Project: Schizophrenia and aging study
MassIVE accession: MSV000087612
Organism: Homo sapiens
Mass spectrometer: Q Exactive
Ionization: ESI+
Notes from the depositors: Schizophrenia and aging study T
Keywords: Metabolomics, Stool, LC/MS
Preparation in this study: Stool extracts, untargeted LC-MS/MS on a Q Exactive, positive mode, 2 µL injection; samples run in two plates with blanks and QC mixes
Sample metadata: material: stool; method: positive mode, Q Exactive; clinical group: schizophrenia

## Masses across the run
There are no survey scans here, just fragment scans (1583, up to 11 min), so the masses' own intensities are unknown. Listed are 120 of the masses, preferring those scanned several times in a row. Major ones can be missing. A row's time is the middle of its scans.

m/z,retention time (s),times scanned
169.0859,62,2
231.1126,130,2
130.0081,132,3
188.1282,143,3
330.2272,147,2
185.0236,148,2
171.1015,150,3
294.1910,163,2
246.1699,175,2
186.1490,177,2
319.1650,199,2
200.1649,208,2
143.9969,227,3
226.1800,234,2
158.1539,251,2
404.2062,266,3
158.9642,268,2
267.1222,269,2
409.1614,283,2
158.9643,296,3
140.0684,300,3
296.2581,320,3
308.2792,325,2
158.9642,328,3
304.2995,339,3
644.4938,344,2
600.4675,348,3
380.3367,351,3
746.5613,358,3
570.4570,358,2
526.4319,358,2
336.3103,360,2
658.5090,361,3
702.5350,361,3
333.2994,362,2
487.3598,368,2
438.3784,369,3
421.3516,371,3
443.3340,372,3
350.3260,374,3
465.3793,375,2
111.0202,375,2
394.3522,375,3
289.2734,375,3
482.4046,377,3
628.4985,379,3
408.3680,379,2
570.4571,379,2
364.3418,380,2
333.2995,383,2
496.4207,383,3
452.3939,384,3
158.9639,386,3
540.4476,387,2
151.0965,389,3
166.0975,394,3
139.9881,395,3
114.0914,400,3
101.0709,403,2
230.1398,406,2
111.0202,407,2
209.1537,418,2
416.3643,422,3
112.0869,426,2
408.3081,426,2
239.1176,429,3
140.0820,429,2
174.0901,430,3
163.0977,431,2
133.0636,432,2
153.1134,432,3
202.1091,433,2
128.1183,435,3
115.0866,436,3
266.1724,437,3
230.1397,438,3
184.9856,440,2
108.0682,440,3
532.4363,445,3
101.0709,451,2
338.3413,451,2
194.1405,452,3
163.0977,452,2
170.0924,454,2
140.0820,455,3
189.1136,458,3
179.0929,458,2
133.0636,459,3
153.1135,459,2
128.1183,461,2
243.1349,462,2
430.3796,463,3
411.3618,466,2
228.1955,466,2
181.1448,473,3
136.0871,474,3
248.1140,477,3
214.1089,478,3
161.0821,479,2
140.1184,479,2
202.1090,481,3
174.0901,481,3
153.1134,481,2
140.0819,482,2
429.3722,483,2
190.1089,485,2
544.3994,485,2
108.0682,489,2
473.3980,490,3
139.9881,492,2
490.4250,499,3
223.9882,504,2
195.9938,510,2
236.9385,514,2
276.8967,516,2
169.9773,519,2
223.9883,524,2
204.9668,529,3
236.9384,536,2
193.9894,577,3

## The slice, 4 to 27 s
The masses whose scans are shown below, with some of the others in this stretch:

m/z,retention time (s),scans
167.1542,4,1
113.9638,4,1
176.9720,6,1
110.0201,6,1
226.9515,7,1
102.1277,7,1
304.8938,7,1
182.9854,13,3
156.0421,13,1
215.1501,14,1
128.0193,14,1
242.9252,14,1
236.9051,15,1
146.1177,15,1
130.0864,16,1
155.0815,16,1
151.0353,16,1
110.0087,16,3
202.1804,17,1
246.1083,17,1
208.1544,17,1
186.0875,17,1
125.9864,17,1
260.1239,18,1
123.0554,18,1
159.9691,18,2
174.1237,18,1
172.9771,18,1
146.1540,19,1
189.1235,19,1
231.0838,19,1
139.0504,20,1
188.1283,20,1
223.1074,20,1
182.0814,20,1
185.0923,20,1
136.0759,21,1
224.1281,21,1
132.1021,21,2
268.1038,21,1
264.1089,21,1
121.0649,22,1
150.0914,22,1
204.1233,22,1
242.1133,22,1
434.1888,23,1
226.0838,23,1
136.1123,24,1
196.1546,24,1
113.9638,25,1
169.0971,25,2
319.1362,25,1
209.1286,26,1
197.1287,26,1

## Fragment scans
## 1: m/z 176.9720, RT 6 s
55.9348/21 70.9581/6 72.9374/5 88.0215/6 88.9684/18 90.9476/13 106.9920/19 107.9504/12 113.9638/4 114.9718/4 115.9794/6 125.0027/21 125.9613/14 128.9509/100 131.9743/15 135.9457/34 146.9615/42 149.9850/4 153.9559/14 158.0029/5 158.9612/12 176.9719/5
Likely inorganic or metal-containing ion.

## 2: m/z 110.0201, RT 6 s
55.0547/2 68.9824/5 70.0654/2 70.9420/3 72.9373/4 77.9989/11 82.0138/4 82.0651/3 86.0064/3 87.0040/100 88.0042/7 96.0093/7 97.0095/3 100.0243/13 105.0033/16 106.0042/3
Likely inorganic or metal-containing ion.

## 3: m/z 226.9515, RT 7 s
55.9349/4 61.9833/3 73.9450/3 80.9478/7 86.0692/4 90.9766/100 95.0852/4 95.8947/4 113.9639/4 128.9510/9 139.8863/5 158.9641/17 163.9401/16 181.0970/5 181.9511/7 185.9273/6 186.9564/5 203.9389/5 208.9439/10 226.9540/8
Likely salt cluster ion.

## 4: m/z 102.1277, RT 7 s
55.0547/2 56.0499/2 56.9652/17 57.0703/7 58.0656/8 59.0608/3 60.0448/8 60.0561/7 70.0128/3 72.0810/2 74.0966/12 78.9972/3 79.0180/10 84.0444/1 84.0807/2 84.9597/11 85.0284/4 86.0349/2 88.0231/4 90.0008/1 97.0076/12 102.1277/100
Likely formula C6H15N ([M+H]+, ion C6H16N+).

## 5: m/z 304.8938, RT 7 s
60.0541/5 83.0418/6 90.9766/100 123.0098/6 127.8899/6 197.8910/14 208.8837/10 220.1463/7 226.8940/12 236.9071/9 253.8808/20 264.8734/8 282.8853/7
Likely inorganic or metal-containing ion.

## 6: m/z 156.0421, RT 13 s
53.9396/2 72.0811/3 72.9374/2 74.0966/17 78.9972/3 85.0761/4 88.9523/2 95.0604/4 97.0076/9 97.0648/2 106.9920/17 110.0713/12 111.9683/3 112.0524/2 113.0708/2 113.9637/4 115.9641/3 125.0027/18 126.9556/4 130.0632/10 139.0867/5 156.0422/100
Tentative composition C5H11KNO2+. Another ion of the same compound would help confirm this.

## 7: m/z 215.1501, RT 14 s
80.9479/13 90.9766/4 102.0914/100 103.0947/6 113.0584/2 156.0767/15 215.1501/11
Tentative composition C9H19N4O2+. Another ion of the same compound would help confirm this.
Peak formulas, by exact mass:
  102.0914 C5H12NO+
  156.0767 C6H10N3O2+ (C3H9N lost)
  215.1501 C9H19N4O2+ precursor

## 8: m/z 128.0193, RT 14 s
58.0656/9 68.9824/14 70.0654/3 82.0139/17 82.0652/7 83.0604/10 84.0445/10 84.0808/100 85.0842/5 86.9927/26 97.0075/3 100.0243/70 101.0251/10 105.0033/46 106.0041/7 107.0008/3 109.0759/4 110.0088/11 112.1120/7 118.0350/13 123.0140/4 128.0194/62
Reads as magnesium adduct ion (MgC3H6NO3+).

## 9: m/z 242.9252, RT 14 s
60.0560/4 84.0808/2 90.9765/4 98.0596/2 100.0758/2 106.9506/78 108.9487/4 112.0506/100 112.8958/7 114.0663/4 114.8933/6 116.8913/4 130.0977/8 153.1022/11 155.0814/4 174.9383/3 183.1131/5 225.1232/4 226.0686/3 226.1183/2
Reads as salt cluster ion (C3H3O6Na3K+). This scan alone may not settle the call.

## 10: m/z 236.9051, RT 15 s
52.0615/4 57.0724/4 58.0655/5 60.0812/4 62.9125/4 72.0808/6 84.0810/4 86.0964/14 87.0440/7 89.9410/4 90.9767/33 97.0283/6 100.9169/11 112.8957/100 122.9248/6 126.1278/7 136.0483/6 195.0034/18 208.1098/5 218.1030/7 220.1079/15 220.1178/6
Unassigned.

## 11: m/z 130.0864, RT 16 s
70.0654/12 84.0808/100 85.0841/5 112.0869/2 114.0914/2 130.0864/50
Tentatively Pipecolic acid, O=C(O)C1CCCCN1 (C6H11NO2, [M+H]+). Class: Carboxylic acids and derivatives.
Candidates for C6H11NO2 [M+H]+, with the chance of each:
  Pipecolic acid, O=C(O)C1CCCCN1, p=61%
  something else, p=39%
Peak formulas, by exact mass:
  70.0654 C4H8N+ (C2H4O2 lost)
  84.0808 C5H10N+ (CH2O2 lost)
  130.0864 C6H12NO2+ precursor

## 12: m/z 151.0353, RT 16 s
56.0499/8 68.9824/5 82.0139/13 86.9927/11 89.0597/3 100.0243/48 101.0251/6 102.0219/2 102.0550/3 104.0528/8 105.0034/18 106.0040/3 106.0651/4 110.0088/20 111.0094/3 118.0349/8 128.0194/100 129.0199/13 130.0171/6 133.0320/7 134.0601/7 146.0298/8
Reads as magnesium adduct ion (MgC5H7N2O2+).

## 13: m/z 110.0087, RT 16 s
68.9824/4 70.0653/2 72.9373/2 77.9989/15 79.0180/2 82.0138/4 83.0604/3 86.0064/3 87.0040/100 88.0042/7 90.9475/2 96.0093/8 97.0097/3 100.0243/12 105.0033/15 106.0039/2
Reads as magnesium adduct ion (MgC3H4NO2+).

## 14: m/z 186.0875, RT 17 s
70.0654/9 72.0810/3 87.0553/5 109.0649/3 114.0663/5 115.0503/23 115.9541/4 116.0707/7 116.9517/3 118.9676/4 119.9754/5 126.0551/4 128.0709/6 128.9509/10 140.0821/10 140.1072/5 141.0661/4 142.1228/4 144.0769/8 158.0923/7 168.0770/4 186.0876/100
Tentative composition C7H12N3O3+.
Peak formulas, by exact mass:
  70.0654 C4H8N+
  72.0810 C4H10N+
  87.0553 C3H7N2O+ (C4H5NO2 lost)
  114.0663 C4H8N3O+ (C3H4O2 lost)
  115.0503 C4H7N2O2+ (C3H5NO lost)
  116.0707 C5H10NO2+ (C2H2N2O lost)
  126.0551 C6H8NO2+ (CH4N2O lost)
  128.0709 C6H10NO2+ (CH2N2O lost)
  140.0821 C6H10N3O+ (CH2O2 lost)
  141.0661 C6H9N2O2+ (CH3NO lost)
  144.0769 C5H10N3O2+ (C2H2O lost)
  158.0923 C6H12N3O2+ (CO lost)
  168.0770 C7H10N3O2+ (H2O lost)
  186.0876 C7H12N3O3+ precursor

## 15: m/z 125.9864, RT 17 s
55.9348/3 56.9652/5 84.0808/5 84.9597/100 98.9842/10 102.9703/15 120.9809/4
Reads as calcium adduct ion (CaC3H4NO2+).

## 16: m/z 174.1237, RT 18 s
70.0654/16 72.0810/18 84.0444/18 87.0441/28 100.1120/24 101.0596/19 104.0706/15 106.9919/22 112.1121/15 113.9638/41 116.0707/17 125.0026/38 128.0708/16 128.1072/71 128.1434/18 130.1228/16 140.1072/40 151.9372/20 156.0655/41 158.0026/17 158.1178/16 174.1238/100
Ion formula C7H16N3O2+; adduct and structure open. This scan alone may not settle the call.

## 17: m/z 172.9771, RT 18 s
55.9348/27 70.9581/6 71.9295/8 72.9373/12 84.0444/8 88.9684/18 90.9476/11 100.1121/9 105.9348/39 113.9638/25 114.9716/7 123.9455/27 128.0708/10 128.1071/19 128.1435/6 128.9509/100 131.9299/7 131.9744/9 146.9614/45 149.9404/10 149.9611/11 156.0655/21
Likely inorganic or metal-containing ion.

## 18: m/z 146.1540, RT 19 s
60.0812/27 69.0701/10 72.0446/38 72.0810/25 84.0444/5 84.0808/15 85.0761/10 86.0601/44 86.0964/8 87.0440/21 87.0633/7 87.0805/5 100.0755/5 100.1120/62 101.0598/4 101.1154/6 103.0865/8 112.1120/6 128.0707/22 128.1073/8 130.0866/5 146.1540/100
Likely formula C8H19NO ([M+H]+, ion C8H20NO+).

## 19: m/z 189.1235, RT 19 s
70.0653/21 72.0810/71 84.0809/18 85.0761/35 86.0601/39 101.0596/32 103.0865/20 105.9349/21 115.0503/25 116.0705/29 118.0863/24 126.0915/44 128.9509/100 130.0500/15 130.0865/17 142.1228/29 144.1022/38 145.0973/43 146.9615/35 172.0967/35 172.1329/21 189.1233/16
Likely formula C8H16N2O3 ([M+H]+, ion C8H17N2O3+).
Peak formulas, by exact mass:
  70.0653 C4H8N+
  72.0810 C4H10N+
  84.0809 C5H10N+
  85.0761 C4H9N2+
  86.0601 C4H8NO+
  101.0596 C5H9O2+ (C3H8N2O lost)
  103.0865 C4H11N2O+ (C4H6O2 lost)
  115.0503 C4H7N2O2+ (C4H10O lost)
  116.0705 C5H10NO2+ (C3H7NO lost)
  118.0863 C5H12NO2+ (C3H5NO lost)
  126.0915 C7H12NO+ (CH5NO2 lost)
  130.0500 C5H8NO3+ (C3H9N lost)
  130.0865 C6H12NO2+ (C2H5NO lost)
  144.1022 C7H14NO2+ (CH3NO lost)
  145.0973 C6H13N2O2+ (C2H4O lost)
  172.0967 C8H14NO3+ (NH3 lost)
  189.1233 C8H17N2O3+ precursor

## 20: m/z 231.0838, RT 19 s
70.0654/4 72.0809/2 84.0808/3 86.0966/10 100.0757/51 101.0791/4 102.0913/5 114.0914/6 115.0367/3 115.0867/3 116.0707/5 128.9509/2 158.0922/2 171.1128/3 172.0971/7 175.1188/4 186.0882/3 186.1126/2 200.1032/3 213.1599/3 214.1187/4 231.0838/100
By mass alone: 115.0867 C5H11N2O+, 100.0757 C5H10NO+, 84.0808 C5H10N+, 70.0654 C4H8N+.

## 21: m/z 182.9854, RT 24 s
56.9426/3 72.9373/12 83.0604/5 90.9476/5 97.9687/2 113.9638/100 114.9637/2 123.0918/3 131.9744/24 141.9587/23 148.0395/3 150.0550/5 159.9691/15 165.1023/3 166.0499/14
Likely inorganic or metal-containing ion.

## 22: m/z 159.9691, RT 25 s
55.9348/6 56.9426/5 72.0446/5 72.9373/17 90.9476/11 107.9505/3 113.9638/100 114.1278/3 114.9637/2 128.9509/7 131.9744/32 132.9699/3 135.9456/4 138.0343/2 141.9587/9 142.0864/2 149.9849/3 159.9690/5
Likely inorganic or metal-containing ion.

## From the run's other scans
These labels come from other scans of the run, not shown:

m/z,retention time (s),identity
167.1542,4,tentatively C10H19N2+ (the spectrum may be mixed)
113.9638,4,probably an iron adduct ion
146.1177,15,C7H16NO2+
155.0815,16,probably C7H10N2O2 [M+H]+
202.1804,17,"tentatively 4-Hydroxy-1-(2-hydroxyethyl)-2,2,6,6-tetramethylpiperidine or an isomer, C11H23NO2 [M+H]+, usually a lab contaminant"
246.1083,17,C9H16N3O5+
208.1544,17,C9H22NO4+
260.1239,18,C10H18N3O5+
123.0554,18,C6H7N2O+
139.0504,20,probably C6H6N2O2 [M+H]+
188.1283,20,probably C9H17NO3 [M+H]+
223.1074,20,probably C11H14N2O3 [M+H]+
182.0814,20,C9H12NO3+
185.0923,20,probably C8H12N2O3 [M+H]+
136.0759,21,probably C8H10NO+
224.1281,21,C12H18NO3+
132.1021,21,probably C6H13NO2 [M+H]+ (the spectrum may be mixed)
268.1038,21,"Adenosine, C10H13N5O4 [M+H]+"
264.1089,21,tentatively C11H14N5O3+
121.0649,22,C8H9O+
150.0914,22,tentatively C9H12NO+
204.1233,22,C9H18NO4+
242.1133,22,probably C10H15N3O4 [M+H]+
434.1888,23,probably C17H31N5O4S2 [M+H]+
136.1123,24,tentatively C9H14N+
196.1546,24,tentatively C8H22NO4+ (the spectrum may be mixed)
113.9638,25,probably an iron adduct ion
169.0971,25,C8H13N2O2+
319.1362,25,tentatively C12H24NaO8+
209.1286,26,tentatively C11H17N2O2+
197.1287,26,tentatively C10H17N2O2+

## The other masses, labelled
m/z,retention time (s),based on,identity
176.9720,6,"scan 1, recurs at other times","probably an inorganic or metal-containing ion (perhaps background, or a peak's tail)"
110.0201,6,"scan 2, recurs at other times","probably an inorganic or metal-containing ion (perhaps background, or a peak's tail)"
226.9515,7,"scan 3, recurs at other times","probably a salt cluster ion (perhaps background, or a peak's tail)"
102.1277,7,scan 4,probably C6H15N [M+H]+
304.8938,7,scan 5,probably an inorganic or metal-containing ion
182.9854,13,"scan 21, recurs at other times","probably an inorganic or metal-containing ion (perhaps background, or a peak's tail)"
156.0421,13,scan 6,tentatively C5H11KNO2+
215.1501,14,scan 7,tentatively C9H19N4O2+
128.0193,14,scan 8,probably a magnesium adduct ion
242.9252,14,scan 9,probably a salt cluster ion
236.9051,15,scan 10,unassigned
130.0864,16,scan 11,"tentatively Pipecolic acid, C6H11NO2 [M+H]+"
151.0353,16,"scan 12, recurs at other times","probably a magnesium adduct ion (perhaps background, or a peak's tail)"
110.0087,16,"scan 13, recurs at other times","probably a magnesium adduct ion (perhaps background, or a peak's tail)"
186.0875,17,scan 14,tentatively C7H12N3O3+
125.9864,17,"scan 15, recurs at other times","probably a calcium adduct ion (perhaps background, or a peak's tail)"
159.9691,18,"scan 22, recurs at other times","probably an inorganic or metal-containing ion (perhaps background, or a peak's tail)"
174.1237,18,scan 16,probably C7H16N3O2+
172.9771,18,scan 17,probably an inorganic or metal-containing ion
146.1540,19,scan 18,probably C8H19NO [M+H]+
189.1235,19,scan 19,probably C8H16N2O3 [M+H]+
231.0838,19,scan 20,unassigned
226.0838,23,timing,probably [M+K]+ of the molecule that gives 188.1283 (C9H17NO3)

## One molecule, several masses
- At 20 s, 2 masses probably come from one molecule, C9H17NO3: 188.1283 [M+H]+ and 226.0838 [M+K]+.